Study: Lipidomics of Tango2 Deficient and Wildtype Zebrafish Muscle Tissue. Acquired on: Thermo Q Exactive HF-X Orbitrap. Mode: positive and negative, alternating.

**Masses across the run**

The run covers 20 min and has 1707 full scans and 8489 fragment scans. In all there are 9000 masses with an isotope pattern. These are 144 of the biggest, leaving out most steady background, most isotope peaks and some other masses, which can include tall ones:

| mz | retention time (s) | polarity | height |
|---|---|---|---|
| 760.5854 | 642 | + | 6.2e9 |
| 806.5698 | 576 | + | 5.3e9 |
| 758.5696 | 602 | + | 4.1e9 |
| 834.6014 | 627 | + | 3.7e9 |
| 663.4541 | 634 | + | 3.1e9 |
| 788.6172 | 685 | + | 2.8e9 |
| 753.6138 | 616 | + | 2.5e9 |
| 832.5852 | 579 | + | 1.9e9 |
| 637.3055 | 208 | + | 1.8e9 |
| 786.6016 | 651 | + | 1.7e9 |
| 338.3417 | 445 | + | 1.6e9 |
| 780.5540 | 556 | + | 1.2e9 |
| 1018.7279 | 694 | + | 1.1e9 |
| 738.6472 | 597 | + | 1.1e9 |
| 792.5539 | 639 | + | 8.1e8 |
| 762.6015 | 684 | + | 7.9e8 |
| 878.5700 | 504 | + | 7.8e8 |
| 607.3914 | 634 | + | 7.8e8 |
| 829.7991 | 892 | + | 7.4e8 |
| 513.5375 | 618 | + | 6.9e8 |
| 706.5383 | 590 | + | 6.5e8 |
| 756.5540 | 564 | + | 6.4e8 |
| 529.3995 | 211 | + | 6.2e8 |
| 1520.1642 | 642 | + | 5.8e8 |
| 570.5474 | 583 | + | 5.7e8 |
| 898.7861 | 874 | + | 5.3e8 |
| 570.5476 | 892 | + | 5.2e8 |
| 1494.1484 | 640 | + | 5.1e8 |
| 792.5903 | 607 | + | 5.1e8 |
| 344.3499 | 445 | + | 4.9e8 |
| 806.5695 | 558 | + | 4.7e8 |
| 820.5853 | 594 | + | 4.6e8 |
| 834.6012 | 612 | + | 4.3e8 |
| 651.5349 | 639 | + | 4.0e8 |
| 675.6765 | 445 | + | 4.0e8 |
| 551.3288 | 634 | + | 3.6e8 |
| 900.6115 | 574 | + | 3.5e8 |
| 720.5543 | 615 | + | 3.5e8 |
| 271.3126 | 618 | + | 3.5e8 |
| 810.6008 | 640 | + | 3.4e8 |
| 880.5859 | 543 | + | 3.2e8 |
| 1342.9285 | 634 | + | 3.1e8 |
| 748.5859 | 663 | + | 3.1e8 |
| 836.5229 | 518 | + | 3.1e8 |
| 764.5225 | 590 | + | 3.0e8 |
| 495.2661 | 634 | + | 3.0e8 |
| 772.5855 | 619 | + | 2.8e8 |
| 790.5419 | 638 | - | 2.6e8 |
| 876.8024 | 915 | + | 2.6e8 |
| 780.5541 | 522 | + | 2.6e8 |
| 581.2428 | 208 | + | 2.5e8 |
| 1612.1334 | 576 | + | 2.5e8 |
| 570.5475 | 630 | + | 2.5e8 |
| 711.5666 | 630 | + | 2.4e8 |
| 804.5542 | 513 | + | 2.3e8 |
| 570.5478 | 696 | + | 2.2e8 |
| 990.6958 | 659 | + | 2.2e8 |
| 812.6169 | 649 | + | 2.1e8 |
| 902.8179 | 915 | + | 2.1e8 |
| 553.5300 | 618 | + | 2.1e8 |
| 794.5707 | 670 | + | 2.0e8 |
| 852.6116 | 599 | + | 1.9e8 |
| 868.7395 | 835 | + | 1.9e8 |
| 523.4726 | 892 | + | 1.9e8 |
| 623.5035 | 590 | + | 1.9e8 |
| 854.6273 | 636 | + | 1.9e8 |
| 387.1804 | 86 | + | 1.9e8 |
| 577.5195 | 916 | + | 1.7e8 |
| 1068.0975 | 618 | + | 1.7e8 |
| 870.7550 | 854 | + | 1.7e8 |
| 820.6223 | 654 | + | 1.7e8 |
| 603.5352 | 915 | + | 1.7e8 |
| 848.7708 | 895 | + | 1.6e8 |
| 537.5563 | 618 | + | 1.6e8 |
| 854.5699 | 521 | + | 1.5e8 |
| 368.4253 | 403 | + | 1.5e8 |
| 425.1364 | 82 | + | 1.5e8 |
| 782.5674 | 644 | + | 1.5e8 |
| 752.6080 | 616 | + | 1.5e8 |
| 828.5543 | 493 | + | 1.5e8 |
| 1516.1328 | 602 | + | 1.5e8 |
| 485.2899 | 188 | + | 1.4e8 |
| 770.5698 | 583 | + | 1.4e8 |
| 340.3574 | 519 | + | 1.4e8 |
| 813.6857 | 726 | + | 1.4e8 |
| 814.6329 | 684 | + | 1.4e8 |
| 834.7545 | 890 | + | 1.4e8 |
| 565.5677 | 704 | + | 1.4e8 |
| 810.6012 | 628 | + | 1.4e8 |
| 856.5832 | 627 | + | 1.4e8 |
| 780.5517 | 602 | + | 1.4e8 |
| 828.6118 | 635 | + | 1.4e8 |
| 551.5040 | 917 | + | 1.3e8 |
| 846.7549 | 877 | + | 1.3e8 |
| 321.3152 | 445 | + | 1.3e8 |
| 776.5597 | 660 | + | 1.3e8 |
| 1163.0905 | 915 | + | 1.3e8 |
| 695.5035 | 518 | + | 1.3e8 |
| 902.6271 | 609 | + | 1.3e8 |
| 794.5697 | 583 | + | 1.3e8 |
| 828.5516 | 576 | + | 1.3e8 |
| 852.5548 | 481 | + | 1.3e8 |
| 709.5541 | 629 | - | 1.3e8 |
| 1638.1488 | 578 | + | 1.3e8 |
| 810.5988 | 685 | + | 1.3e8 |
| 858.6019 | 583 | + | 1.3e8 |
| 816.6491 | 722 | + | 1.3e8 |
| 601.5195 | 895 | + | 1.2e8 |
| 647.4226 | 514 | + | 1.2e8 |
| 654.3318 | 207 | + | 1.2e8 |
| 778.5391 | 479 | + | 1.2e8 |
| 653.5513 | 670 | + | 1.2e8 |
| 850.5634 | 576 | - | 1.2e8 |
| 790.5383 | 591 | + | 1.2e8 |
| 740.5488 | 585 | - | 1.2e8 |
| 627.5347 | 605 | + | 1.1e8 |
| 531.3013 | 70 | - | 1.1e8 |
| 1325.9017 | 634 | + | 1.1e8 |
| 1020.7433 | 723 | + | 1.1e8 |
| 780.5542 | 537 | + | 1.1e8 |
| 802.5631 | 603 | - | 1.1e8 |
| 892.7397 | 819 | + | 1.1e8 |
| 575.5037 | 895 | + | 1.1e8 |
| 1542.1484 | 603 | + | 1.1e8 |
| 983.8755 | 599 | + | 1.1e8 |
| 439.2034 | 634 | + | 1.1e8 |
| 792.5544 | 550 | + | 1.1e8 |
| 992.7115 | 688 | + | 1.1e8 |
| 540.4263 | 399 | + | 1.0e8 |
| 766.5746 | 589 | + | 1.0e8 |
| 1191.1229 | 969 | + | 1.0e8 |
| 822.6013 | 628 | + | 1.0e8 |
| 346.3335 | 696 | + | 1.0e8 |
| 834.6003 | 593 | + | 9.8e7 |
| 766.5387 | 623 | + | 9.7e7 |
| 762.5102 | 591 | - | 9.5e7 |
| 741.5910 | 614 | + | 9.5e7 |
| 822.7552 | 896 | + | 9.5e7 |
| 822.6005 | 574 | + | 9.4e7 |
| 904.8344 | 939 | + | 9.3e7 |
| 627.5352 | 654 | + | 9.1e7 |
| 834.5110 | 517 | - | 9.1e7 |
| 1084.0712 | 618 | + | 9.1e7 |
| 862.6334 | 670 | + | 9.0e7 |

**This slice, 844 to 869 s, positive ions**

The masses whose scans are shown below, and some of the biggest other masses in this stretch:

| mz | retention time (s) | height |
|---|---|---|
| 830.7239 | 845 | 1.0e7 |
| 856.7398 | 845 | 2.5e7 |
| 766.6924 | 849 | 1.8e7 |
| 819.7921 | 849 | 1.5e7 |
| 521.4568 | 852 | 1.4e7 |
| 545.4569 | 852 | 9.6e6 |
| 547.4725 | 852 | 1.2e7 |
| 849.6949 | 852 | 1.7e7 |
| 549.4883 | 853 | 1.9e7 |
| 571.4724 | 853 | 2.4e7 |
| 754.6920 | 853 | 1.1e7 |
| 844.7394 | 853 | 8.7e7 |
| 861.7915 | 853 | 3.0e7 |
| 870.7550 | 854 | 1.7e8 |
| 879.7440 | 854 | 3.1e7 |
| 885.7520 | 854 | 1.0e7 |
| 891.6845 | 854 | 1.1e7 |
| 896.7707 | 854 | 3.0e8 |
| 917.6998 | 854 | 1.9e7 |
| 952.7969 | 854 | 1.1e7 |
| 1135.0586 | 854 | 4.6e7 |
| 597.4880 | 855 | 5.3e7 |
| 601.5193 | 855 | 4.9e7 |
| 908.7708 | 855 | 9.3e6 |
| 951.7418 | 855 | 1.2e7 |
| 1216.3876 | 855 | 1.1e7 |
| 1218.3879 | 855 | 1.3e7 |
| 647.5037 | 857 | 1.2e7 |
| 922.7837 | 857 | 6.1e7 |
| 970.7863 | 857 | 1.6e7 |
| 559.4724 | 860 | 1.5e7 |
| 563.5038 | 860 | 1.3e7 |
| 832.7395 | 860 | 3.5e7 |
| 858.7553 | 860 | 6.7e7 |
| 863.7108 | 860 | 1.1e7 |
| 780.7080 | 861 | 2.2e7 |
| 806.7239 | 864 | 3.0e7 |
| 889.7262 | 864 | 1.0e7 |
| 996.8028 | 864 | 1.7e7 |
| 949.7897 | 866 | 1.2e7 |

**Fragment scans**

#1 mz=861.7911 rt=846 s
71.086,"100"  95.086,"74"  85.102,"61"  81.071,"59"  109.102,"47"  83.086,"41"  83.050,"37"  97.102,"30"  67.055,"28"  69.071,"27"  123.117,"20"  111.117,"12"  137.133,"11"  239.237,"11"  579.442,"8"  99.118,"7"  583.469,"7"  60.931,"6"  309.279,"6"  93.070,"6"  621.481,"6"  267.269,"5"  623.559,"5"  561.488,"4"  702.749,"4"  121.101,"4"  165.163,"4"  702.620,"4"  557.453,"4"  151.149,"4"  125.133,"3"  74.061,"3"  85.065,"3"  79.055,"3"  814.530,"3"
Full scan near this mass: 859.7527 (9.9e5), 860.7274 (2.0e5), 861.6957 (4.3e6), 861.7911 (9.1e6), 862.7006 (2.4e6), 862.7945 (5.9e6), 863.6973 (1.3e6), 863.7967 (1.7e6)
C55H105O6+; most likely C55H104O6 as [M+H]+. No structure assigned.
Annotated peaks: 67.055 C5H7+; 69.071 C5H9+; 71.086 C5H11+; 81.071 C6H9+; 83.050 C5H7O+; 83.086 C6H11+; 85.102 C6H13+; 93.070 C7H9+; 95.086 C7H11+; 97.102 C7H13+; 99.118 C7H15+; 109.102 C8H13+; 111.117 C8H15+; 121.101 C9H13+; 123.117 C9H15+; 137.133 C10H17+; 239.237 C16H31O+; 267.269 C18H35O+; 309.279 C20H37O2+

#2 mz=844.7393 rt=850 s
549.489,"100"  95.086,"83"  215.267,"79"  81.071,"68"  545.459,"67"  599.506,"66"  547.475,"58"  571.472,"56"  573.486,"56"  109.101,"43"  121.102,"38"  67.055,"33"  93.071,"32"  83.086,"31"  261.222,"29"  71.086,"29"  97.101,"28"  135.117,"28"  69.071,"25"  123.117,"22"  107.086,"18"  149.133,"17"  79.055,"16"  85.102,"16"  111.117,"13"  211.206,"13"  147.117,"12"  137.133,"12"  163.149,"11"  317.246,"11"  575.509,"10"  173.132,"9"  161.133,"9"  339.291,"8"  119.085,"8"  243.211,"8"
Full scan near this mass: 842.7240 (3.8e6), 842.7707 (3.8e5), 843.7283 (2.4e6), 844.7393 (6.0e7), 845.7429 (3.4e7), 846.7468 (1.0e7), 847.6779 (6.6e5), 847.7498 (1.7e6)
Level 3: TG 50:4 | C53H94O6 | [M+NH4]+.
Annotated peaks: 67.055 C5H7+; 69.071 C5H9+; 71.086 C5H11+; 79.055 C6H7+; 81.071 C6H9+; 83.086 C6H11+; 85.102 C6H13+; 93.071 C7H9+; 95.086 C7H11+; 97.101 C7H13+; 107.086 C8H11+; 109.101 C8H13+; 111.117 C8H15+; 119.085 C9H11+; 121.102 C9H13+; 123.117 C9H15+; 135.117 C10H15+; 137.133 C10H17+; 147.117 C11H15+; 149.133 C11H17+; 161.133 C12H17+; 163.149 C12H19+; 211.206 C14H27O+; 243.211 C18H27+; 261.222 C18H29O+; 339.291 C21H39O3+; 545.459 C35H61O4+; 547.475 C35H63O4+; 549.489 C35H65O4+; 571.472 C37H63O4+; 599.506 C39H67O4+

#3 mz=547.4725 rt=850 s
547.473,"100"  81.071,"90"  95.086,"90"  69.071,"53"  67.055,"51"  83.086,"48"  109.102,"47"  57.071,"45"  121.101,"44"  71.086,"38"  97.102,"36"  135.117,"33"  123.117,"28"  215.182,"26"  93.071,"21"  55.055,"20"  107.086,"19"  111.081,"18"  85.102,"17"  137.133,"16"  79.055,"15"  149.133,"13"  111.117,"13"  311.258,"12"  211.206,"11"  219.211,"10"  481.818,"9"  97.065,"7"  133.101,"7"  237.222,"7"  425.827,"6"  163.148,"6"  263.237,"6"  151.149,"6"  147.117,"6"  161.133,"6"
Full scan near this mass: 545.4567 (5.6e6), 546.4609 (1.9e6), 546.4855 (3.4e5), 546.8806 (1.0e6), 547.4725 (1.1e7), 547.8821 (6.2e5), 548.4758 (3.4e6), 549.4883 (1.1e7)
Ion formula C35H63O4+; adduct and structure open.
Annotated peaks: 55.055 C4H7+; 57.071 C4H9+; 67.055 C5H7+; 69.071 C5H9+; 71.086 C5H11+; 79.055 C6H7+; 81.071 C6H9+; 83.086 C6H11+; 85.102 C6H13+; 93.071 C7H9+; 95.086 C7H11+; 97.065 C6H9O+; 97.102 C7H13+; 107.086 C8H11+; 109.102 C8H13+; 111.081 C7H11O+; 111.117 C8H15+; 121.101 C9H13+; 123.117 C9H15+; 133.101 C10H13+; 135.117 C10H15+; 137.133 C10H17+; 147.117 C11H15+; 149.133 C11H17+; 151.149 C11H19+; 161.133 C12H17+; 163.148 C12H19+; 211.206 C14H27O+; 219.211 C16H27+; 237.222 C16H29O+; 263.237 C18H31O+; 547.473 precursor

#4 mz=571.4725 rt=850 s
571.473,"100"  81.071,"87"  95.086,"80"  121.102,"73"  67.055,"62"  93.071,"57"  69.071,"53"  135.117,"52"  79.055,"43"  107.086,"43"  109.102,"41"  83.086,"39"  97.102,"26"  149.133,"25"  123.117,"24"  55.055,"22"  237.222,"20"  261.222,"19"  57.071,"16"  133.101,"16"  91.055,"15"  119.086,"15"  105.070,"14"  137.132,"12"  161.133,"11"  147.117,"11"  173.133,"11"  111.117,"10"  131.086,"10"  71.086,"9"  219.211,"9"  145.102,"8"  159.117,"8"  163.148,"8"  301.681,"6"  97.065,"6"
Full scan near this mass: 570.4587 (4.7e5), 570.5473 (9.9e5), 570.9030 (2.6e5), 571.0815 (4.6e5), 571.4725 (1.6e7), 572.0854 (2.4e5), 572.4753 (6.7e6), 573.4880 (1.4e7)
Appears at about the same time as scan 2, whose fragments include this mass, so it may be a piece broken off in the ion source. Without that clue: Ion formula C37H63O4+; adduct and structure open.
Annotated peaks: 55.055 C4H7+; 57.071 C4H9+; 67.055 C5H7+; 69.071 C5H9+; 71.086 C5H11+; 79.055 C6H7+; 81.071 C6H9+; 83.086 C6H11+; 91.055 C7H7+; 93.071 C7H9+; 95.086 C7H11+; 97.065 C6H9O+; 97.102 C7H13+; 105.070 C8H9+; 107.086 C8H11+; 109.102 C8H13+; 111.117 C8H15+; 119.086 C9H11+; 121.102 C9H13+; 123.117 C9H15+; 131.086 C10H11+; 133.101 C10H13+; 135.117 C10H15+; 137.132 C10H17+; 145.102 C11H13+; 147.117 C11H15+; 149.133 C11H17+; 159.117 C12H15+; 161.133 C12H17+; 163.148 C12H19+; 173.133 C13H17+; 219.211 C16H27+; 237.222 C16H29O+; 261.222 C18H29O+; 571.473 precursor

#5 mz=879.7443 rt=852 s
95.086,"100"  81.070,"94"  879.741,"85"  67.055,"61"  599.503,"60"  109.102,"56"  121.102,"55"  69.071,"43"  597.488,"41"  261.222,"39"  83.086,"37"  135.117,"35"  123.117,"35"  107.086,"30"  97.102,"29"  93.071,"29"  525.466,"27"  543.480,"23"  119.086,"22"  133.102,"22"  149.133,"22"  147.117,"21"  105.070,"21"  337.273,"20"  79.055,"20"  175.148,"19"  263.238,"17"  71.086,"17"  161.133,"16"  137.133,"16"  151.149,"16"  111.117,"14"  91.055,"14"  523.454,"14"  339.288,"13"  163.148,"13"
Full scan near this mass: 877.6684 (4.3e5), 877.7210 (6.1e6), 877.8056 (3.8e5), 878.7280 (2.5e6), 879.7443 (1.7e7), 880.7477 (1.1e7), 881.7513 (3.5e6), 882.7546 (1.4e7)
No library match. Formula: undetermined. Low-mass fragments fit 163.148 C12H19+, 161.133 C12H17+, 151.149 C11H19+, 149.133 C11H17+, 147.117 C11H15+, 137.133 C10H17+, 135.117 C10H15+, 133.102 C10H13+, 123.117 C9H15+, 121.102 C9H13+, 119.086 C9H11+, 111.117 C8H15+, 109.102 C8H13+, 107.086 C8H11+, 105.070 C8H9+, 97.102 C7H13+, 95.086 C7H11+, 93.071 C7H9+, 91.055 C7H7+, 83.086 C6H11+, 81.070 C6H9+, 79.055 C6H7+, 71.086 C5H11+, 69.071 C5H9+, 67.055 C5H7+.

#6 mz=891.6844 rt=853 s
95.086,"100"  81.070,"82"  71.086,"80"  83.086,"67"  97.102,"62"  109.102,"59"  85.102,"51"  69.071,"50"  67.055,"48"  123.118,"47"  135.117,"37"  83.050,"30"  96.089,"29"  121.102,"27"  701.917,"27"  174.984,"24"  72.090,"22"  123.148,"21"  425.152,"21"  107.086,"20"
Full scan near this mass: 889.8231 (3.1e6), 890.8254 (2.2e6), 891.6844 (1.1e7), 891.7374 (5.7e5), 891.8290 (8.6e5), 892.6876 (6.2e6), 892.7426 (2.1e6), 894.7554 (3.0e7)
Tentative composition C55H96KO6+.
Annotated peaks: 67.055 C5H7+; 69.071 C5H9+; 71.086 C5H11+; 81.070 C6H9+; 83.050 C5H7O+; 83.086 C6H11+; 85.102 C6H13+; 95.086 C7H11+; 97.102 C7H13+; 107.086 C8H11+; 109.102 C8H13+; 121.102 C9H13+; 123.118 C9H15+; 135.117 C10H15+

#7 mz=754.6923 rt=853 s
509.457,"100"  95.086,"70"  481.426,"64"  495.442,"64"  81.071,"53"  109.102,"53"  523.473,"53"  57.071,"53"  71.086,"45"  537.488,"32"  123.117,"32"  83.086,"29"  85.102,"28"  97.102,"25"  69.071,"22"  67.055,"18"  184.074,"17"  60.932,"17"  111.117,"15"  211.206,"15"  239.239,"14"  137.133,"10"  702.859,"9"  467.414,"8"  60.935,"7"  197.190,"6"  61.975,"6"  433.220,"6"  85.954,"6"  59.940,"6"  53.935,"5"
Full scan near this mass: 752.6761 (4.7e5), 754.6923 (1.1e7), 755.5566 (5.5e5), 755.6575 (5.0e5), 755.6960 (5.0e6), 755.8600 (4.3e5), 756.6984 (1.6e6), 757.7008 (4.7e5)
Lipid: TG 43:0 (C46H88O6, [M+NH4]+).
Annotated peaks: 57.071 C4H9+; 67.055 C5H7+; 69.071 C5H9+; 71.086 C5H11+; 81.071 C6H9+; 83.086 C6H11+; 85.102 C6H13+; 95.086 C7H11+; 97.102 C7H13+; 109.102 C8H13+; 111.117 C8H15+; 123.117 C9H15+; 137.133 C10H17+; 197.190 C13H25O+; 239.239 C16H31O+; 481.426 C30H57O4+; 495.442 C31H59O4+; 509.457 C32H61O4+; 523.473 C33H63O4+

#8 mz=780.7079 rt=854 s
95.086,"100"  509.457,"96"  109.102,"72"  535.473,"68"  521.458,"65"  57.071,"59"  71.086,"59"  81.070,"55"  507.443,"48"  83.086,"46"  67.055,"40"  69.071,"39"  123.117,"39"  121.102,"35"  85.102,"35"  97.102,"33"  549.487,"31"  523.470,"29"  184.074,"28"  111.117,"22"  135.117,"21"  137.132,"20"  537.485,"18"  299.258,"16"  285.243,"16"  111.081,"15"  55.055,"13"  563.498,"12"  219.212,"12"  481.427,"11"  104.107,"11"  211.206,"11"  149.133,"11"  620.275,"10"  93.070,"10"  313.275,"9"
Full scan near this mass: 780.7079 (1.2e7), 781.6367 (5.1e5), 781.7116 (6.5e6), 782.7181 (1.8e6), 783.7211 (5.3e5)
Ion formula C48H94NO6+; adduct and structure open. Likely class: Glycerolipids.
Annotated peaks: 55.055 C4H7+; 57.071 C4H9+; 67.055 C5H7+; 69.071 C5H9+; 71.086 C5H11+; 81.070 C6H9+; 83.086 C6H11+; 85.102 C6H13+; 93.070 C7H9+; 95.086 C7H11+; 97.102 C7H13+; 109.102 C8H13+; 111.081 C7H11O+; 111.117 C8H15+; 121.102 C9H13+; 123.117 C9H15+; 135.117 C10H15+; 137.132 C10H17+; 149.133 C11H17+; 211.206 C14H27O+; 219.212 C16H27+; 285.243 C17H33O3+; 313.275 C19H37O3+; 481.427 C30H57O4+; 507.443 C32H59O4+; 509.457 C32H61O4+; 521.458 C33H61O4+; 535.473 C34H63O4+

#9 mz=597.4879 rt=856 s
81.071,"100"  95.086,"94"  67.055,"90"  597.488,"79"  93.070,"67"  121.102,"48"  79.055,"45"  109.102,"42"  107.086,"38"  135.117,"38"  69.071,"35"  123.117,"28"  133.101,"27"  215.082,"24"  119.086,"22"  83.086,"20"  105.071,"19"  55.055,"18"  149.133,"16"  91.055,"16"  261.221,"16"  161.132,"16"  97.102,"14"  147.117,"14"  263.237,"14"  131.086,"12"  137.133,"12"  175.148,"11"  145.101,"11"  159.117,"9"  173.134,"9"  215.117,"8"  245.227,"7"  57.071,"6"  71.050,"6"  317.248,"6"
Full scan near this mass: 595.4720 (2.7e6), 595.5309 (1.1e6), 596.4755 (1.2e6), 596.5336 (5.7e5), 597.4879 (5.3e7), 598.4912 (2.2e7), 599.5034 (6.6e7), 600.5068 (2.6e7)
Ion formula C39H65O4+; adduct and structure open. Likely class: Glycerolipids.
Annotated peaks: 55.055 C4H7+; 57.071 C4H9+; 67.055 C5H7+; 69.071 C5H9+; 71.050 C4H7O+; 79.055 C6H7+; 81.071 C6H9+; 83.086 C6H11+; 91.055 C7H7+; 93.070 C7H9+; 95.086 C7H11+; 97.102 C7H13+; 105.071 C8H9+; 107.086 C8H11+; 109.102 C8H13+; 119.086 C9H11+; 121.102 C9H13+; 123.117 C9H15+; 131.086 C10H11+; 133.101 C10H13+; 135.117 C10H15+; 137.133 C10H17+; 145.101 C11H13+; 147.117 C11H15+; 149.133 C11H17+; 159.117 C12H15+; 161.132 C12H17+; 173.134 C13H17+; 175.148 C13H19+; 245.227 C18H29+; 597.488 precursor

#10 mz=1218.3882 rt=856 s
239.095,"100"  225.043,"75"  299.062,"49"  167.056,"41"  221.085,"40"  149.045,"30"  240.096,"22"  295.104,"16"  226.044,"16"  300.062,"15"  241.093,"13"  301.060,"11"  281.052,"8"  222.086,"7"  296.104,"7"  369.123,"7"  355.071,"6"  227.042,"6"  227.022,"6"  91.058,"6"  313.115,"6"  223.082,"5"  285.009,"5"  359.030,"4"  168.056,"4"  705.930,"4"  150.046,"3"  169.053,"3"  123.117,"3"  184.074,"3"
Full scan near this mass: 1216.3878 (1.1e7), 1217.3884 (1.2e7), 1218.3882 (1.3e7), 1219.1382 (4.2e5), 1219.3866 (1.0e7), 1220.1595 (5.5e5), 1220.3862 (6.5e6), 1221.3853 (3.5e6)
Likely siloxane background ion.

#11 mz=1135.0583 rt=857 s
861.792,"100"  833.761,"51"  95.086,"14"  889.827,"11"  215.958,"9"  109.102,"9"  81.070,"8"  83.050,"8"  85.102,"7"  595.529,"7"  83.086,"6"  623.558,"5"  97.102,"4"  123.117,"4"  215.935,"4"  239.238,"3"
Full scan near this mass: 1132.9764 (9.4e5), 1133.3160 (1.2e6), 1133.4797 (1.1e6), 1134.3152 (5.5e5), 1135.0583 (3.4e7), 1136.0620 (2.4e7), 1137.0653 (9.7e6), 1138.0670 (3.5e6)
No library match. Formula: undetermined. Low-mass fragments fit 109.102 C8H13+, 95.086 C7H11+, 85.102 C6H13+, 83.086 C6H11+, 83.050 C5H7O+, 81.070 C6H9+.

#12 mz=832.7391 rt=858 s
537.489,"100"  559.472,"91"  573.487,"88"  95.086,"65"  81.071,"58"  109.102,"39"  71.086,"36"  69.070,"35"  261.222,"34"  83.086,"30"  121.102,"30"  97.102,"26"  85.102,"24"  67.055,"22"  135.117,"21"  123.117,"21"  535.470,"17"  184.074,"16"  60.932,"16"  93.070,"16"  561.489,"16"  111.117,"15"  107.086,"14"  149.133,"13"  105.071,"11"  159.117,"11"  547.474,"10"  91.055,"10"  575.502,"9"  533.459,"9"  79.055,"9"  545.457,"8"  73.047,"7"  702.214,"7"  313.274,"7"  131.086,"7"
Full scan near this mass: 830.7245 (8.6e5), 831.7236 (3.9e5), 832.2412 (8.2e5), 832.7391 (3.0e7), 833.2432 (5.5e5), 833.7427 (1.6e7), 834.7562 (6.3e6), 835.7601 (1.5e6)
Lipid: TG 49:3 (C52H94O6, [M+NH4]+).
Annotated peaks: 67.055 C5H7+; 69.070 C5H9+; 71.086 C5H11+; 79.055 C6H7+; 81.071 C6H9+; 83.086 C6H11+; 85.102 C6H13+; 91.055 C7H7+; 93.070 C7H9+; 95.086 C7H11+; 97.102 C7H13+; 105.071 C8H9+; 107.086 C8H11+; 109.102 C8H13+; 111.117 C8H15+; 121.102 C9H13+; 123.117 C9H15+; 131.086 C10H11+; 135.117 C10H15+; 149.133 C11H17+; 159.117 C12H15+; 261.222 C18H29O+; 313.274 C19H37O3+; 533.459 C34H61O4+; 537.489 C34H65O4+; 545.457 C35H61O4+; 547.474 C35H63O4+; 561.489 C36H65O4+

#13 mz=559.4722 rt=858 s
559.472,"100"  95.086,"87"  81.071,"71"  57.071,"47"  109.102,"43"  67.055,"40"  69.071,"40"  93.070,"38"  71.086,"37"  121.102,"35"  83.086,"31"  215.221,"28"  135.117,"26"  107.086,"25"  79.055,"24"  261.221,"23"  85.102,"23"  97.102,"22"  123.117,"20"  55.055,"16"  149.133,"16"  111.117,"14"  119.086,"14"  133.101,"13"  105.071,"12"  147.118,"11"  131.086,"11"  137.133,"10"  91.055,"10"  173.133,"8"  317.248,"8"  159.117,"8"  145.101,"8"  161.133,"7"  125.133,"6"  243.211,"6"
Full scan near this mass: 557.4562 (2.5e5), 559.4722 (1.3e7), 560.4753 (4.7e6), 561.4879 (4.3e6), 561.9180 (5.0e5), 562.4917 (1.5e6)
Tentative composition C36H63O4+.
Annotated peaks: 55.055 C4H7+; 57.071 C4H9+; 67.055 C5H7+; 69.071 C5H9+; 71.086 C5H11+; 79.055 C6H7+; 81.071 C6H9+; 83.086 C6H11+; 85.102 C6H13+; 91.055 C7H7+; 93.070 C7H9+; 95.086 C7H11+; 97.102 C7H13+; 105.071 C8H9+; 107.086 C8H11+; 109.102 C8H13+; 111.117 C8H15+; 119.086 C9H11+; 121.102 C9H13+; 123.117 C9H15+; 125.133 C9H17+; 131.086 C10H11+; 133.101 C10H13+; 135.117 C10H15+; 137.133 C10H17+; 145.101 C11H13+; 147.118 C11H15+; 149.133 C11H17+; 159.117 C12H15+; 161.133 C12H17+; 173.133 C13H17+; 317.248 C21H33O2+; 559.472 precursor

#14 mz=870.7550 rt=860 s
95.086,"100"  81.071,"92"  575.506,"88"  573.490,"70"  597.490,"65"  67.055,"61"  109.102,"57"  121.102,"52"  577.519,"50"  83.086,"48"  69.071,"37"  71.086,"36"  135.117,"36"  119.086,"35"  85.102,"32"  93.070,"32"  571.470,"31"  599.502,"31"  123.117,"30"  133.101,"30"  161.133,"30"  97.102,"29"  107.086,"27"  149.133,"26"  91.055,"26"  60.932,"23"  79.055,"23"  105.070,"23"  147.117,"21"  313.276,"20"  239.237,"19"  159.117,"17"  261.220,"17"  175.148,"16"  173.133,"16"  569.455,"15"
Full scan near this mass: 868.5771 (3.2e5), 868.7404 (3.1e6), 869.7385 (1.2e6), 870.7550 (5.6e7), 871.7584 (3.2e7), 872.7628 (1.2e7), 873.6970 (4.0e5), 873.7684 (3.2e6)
[M+NH4]+ of TG 52:5, C55H96O6 (rule-based lipid annotation).
Annotated peaks: 67.055 C5H7+; 69.071 C5H9+; 71.086 C5H11+; 79.055 C6H7+; 81.071 C6H9+; 83.086 C6H11+; 85.102 C6H13+; 91.055 C7H7+; 93.070 C7H9+; 95.086 C7H11+; 97.102 C7H13+; 105.070 C8H9+; 107.086 C8H11+; 109.102 C8H13+; 119.086 C9H11+; 121.102 C9H13+; 123.117 C9H15+; 133.101 C10H13+; 135.117 C10H15+; 147.117 C11H15+; 149.133 C11H17+; 159.117 C12H15+; 161.133 C12H17+; 173.133 C13H17+; 175.148 C13H19+; 313.276 C19H37O3+; 573.490 C37H65O4+; 575.506 C37H67O4+; 597.490 C39H65O4+

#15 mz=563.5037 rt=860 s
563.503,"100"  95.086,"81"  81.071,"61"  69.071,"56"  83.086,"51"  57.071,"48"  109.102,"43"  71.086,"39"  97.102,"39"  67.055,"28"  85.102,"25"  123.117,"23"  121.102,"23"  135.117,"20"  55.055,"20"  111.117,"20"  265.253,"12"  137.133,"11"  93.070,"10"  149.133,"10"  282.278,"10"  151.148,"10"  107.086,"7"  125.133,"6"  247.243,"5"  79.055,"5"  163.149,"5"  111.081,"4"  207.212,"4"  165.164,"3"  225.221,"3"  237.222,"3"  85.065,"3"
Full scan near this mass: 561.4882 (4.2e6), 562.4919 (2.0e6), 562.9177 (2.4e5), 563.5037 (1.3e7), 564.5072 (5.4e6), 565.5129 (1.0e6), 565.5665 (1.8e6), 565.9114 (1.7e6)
Ion formula C36H67O4+; adduct and structure open. Likely class: Glycerolipids.
Annotated peaks: 55.055 C4H7+; 57.071 C4H9+; 67.055 C5H7+; 69.071 C5H9+; 71.086 C5H11+; 79.055 C6H7+; 81.071 C6H9+; 83.086 C6H11+; 85.102 C6H13+; 93.070 C7H9+; 95.086 C7H11+; 97.102 C7H13+; 107.086 C8H11+; 109.102 C8H13+; 111.081 C7H11O+; 111.117 C8H15+; 121.102 C9H13+; 123.117 C9H15+; 125.133 C9H17+; 135.117 C10H15+; 137.133 C10H17+; 149.133 C11H17+; 151.148 C11H19+; 163.149 C12H19+; 207.212 C15H27+; 247.243 C18H31+; 265.253 C18H33O+; 563.503 precursor

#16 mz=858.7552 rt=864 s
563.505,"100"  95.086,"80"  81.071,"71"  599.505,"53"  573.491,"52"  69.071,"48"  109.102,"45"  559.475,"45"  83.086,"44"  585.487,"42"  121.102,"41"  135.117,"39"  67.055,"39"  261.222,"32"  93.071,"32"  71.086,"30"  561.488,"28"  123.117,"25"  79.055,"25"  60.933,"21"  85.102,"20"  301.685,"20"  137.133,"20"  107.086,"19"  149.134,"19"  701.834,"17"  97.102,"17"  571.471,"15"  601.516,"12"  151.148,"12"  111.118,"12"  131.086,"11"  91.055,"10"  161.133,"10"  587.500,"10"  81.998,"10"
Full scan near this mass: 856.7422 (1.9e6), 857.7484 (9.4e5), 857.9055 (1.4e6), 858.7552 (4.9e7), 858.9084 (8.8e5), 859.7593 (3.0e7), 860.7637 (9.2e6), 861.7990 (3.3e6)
triacylglycerol; TG 51:4; C54H96O6; [M+NH4]+.
Annotated peaks: 67.055 C5H7+; 69.071 C5H9+; 71.086 C5H11+; 79.055 C6H7+; 81.071 C6H9+; 83.086 C6H11+; 85.102 C6H13+; 91.055 C7H7+; 93.071 C7H9+; 95.086 C7H11+; 97.102 C7H13+; 107.086 C8H11+; 109.102 C8H13+; 111.118 C8H15+; 121.102 C9H13+; 123.117 C9H15+; 131.086 C10H11+; 135.117 C10H15+; 137.133 C10H17+; 149.134 C11H17+; 151.148 C11H19+; 161.133 C12H17+; 261.222 C18H29O+; 559.475 C36H63O4+; 563.505 C36H67O4+; 573.491 C37H65O4+; 599.505 C39H67O4+

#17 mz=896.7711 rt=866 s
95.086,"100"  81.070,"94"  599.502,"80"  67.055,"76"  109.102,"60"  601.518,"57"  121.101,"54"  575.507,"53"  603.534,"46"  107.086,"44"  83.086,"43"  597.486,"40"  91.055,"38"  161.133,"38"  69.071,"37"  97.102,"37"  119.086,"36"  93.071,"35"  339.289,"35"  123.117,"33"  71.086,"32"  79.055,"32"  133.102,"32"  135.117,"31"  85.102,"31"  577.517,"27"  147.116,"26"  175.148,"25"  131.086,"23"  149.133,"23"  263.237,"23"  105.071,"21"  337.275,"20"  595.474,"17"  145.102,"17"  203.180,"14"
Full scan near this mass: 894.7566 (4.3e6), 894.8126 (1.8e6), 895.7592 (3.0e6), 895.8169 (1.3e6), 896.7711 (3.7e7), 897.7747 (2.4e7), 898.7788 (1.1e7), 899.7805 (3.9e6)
Lipid: TG 54:6 (C57H98O6, [M+NH4]+).
Annotated peaks: 67.055 C5H7+; 69.071 C5H9+; 71.086 C5H11+; 79.055 C6H7+; 81.070 C6H9+; 83.086 C6H11+; 85.102 C6H13+; 91.055 C7H7+; 93.071 C7H9+; 95.086 C7H11+; 97.102 C7H13+; 105.071 C8H9+; 107.086 C8H11+; 109.102 C8H13+; 119.086 C9H11+; 121.101 C9H13+; 123.117 C9H15+; 131.086 C10H11+; 133.102 C10H13+; 135.117 C10H15+; 145.102 C11H13+; 149.133 C11H17+; 161.133 C12H17+; 175.148 C13H19+; 203.180 C15H23+; 337.275 C21H37O3+; 575.507 C37H67O4+; 595.474 C39H63O4+

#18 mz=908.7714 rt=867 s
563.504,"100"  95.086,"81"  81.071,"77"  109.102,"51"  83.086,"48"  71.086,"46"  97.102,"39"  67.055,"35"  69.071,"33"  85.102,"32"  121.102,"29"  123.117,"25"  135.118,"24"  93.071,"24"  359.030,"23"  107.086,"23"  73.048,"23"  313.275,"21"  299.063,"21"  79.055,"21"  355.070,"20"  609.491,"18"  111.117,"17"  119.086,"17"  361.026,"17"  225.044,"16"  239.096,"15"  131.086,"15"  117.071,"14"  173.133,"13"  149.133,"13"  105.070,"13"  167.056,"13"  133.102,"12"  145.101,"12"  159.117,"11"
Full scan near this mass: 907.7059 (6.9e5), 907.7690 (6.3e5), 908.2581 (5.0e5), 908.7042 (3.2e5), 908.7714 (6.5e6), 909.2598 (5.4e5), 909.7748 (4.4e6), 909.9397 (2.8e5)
C58H102NO6+; most likely C58H98O6 as [M+NH4]+. No structure assigned.
Annotated peaks: 67.055 C5H7+; 69.071 C5H9+; 71.086 C5H11+; 79.055 C6H7+; 81.071 C6H9+; 83.086 C6H11+; 85.102 C6H13+; 93.071 C7H9+; 95.086 C7H11+; 97.102 C7H13+; 105.070 C8H9+; 107.086 C8H11+; 109.102 C8H13+; 111.117 C8H15+; 117.071 C9H9+; 119.086 C9H11+; 121.102 C9H13+; 123.117 C9H15+; 131.086 C10H11+; 133.102 C10H13+; 135.118 C10H15+; 145.101 C11H13+; 149.133 C11H17+; 159.117 C12H15+; 167.056 C5H11O6+; 173.133 C13H17+; 225.044 C13H7NO3+•; 239.096 C15H13NO2+•; 313.275 C19H37O3+; 563.504 C36H67O4+; 609.491 C40H65O4+

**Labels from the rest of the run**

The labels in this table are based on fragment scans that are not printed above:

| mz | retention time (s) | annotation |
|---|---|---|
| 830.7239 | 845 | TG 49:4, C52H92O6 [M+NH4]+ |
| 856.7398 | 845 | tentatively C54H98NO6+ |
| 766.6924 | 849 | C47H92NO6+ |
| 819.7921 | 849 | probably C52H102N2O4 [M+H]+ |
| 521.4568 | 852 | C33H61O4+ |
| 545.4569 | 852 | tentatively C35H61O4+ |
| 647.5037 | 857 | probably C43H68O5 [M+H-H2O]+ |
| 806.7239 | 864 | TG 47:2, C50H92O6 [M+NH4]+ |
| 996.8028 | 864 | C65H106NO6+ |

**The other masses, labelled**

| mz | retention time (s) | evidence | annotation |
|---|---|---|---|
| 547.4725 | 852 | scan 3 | C35H63O4+ |
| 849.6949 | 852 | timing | probably [M+Na]+ of the molecule that gives 844.7394 (TG 50:4) |
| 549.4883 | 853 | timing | probably an in-source fragment of the molecule that gives 844.7394 (TG 50:4) |
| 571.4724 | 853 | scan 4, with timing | C37H63O4+, probably an in-source fragment of the molecule that gives 844.7394 (TG 50:4) |
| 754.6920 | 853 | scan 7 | TG 43:0, C46H88O6 [M+NH4]+ |
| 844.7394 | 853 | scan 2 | TG 50:4, C53H94O6 [M+NH4]+ |
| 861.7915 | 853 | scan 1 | probably C55H104O6 [M+H]+ |
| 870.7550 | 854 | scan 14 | TG 52:5, C55H96O6 [M+NH4]+ |
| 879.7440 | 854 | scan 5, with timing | probably [M+H]+ of the molecule that gives 896.7707 (TG 54:6) |
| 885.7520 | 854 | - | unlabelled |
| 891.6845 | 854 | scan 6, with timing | probably [M+K]+ of the molecule that gives 870.7550 (TG 52:5) |
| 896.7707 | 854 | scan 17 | TG 54:6, C57H98O6 [M+NH4]+ |
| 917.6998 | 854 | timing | probably [M+K]+ of the molecule that gives 896.7707 (TG 54:6) |
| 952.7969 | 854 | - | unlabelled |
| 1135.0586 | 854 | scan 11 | unlabelled |
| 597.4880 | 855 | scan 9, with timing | C39H65O4+, probably an in-source fragment of the molecule that gives 870.7550 (TG 52:5) |
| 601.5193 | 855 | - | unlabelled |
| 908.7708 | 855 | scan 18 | probably C58H98O6 [M+NH4]+ |
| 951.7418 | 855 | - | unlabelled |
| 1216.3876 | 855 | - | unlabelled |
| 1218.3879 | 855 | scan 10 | probably a siloxane background ion |
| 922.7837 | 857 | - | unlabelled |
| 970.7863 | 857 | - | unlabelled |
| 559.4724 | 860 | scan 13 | tentatively C36H63O4+ |
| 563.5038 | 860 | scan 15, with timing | C36H67O4+, probably an in-source fragment of the molecule that gives 858.7553 (TG 51:4) |
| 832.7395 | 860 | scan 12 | TG 49:3, C52H94O6 [M+NH4]+ |
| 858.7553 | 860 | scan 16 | TG 51:4, C54H96O6 [M+NH4]+ |
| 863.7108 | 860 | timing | probably [M+Na]+ of the molecule that gives 858.7553 (TG 51:4) |
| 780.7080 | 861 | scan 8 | C48H94NO6+ |
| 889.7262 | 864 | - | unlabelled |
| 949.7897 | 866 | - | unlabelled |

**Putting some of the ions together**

- At 853 s, 4 masses probably come from one molecule, TG 50:4 (C53H94O6): 844.7394 [M+NH4]+, 849.6949 [M+Na]+, 549.4883 fragment and 571.4724 fragment.
- At 854 s, 3 masses probably come from one molecule, TG 54:6 (C57H98O6): 896.7707 [M+NH4]+, 879.7440 [M+H]+ and 917.6998 [M+K]+.
- At 854 s, 3 masses probably come from one molecule, TG 52:5 (C55H96O6): 870.7550 [M+NH4]+, 891.6845 [M+K]+ and 597.4880 fragment.
- At 860 s, 3 masses probably come from one molecule, TG 51:4 (C54H96O6): 858.7553 [M+NH4]+, 863.7108 [M+Na]+ and 563.5038 fragment.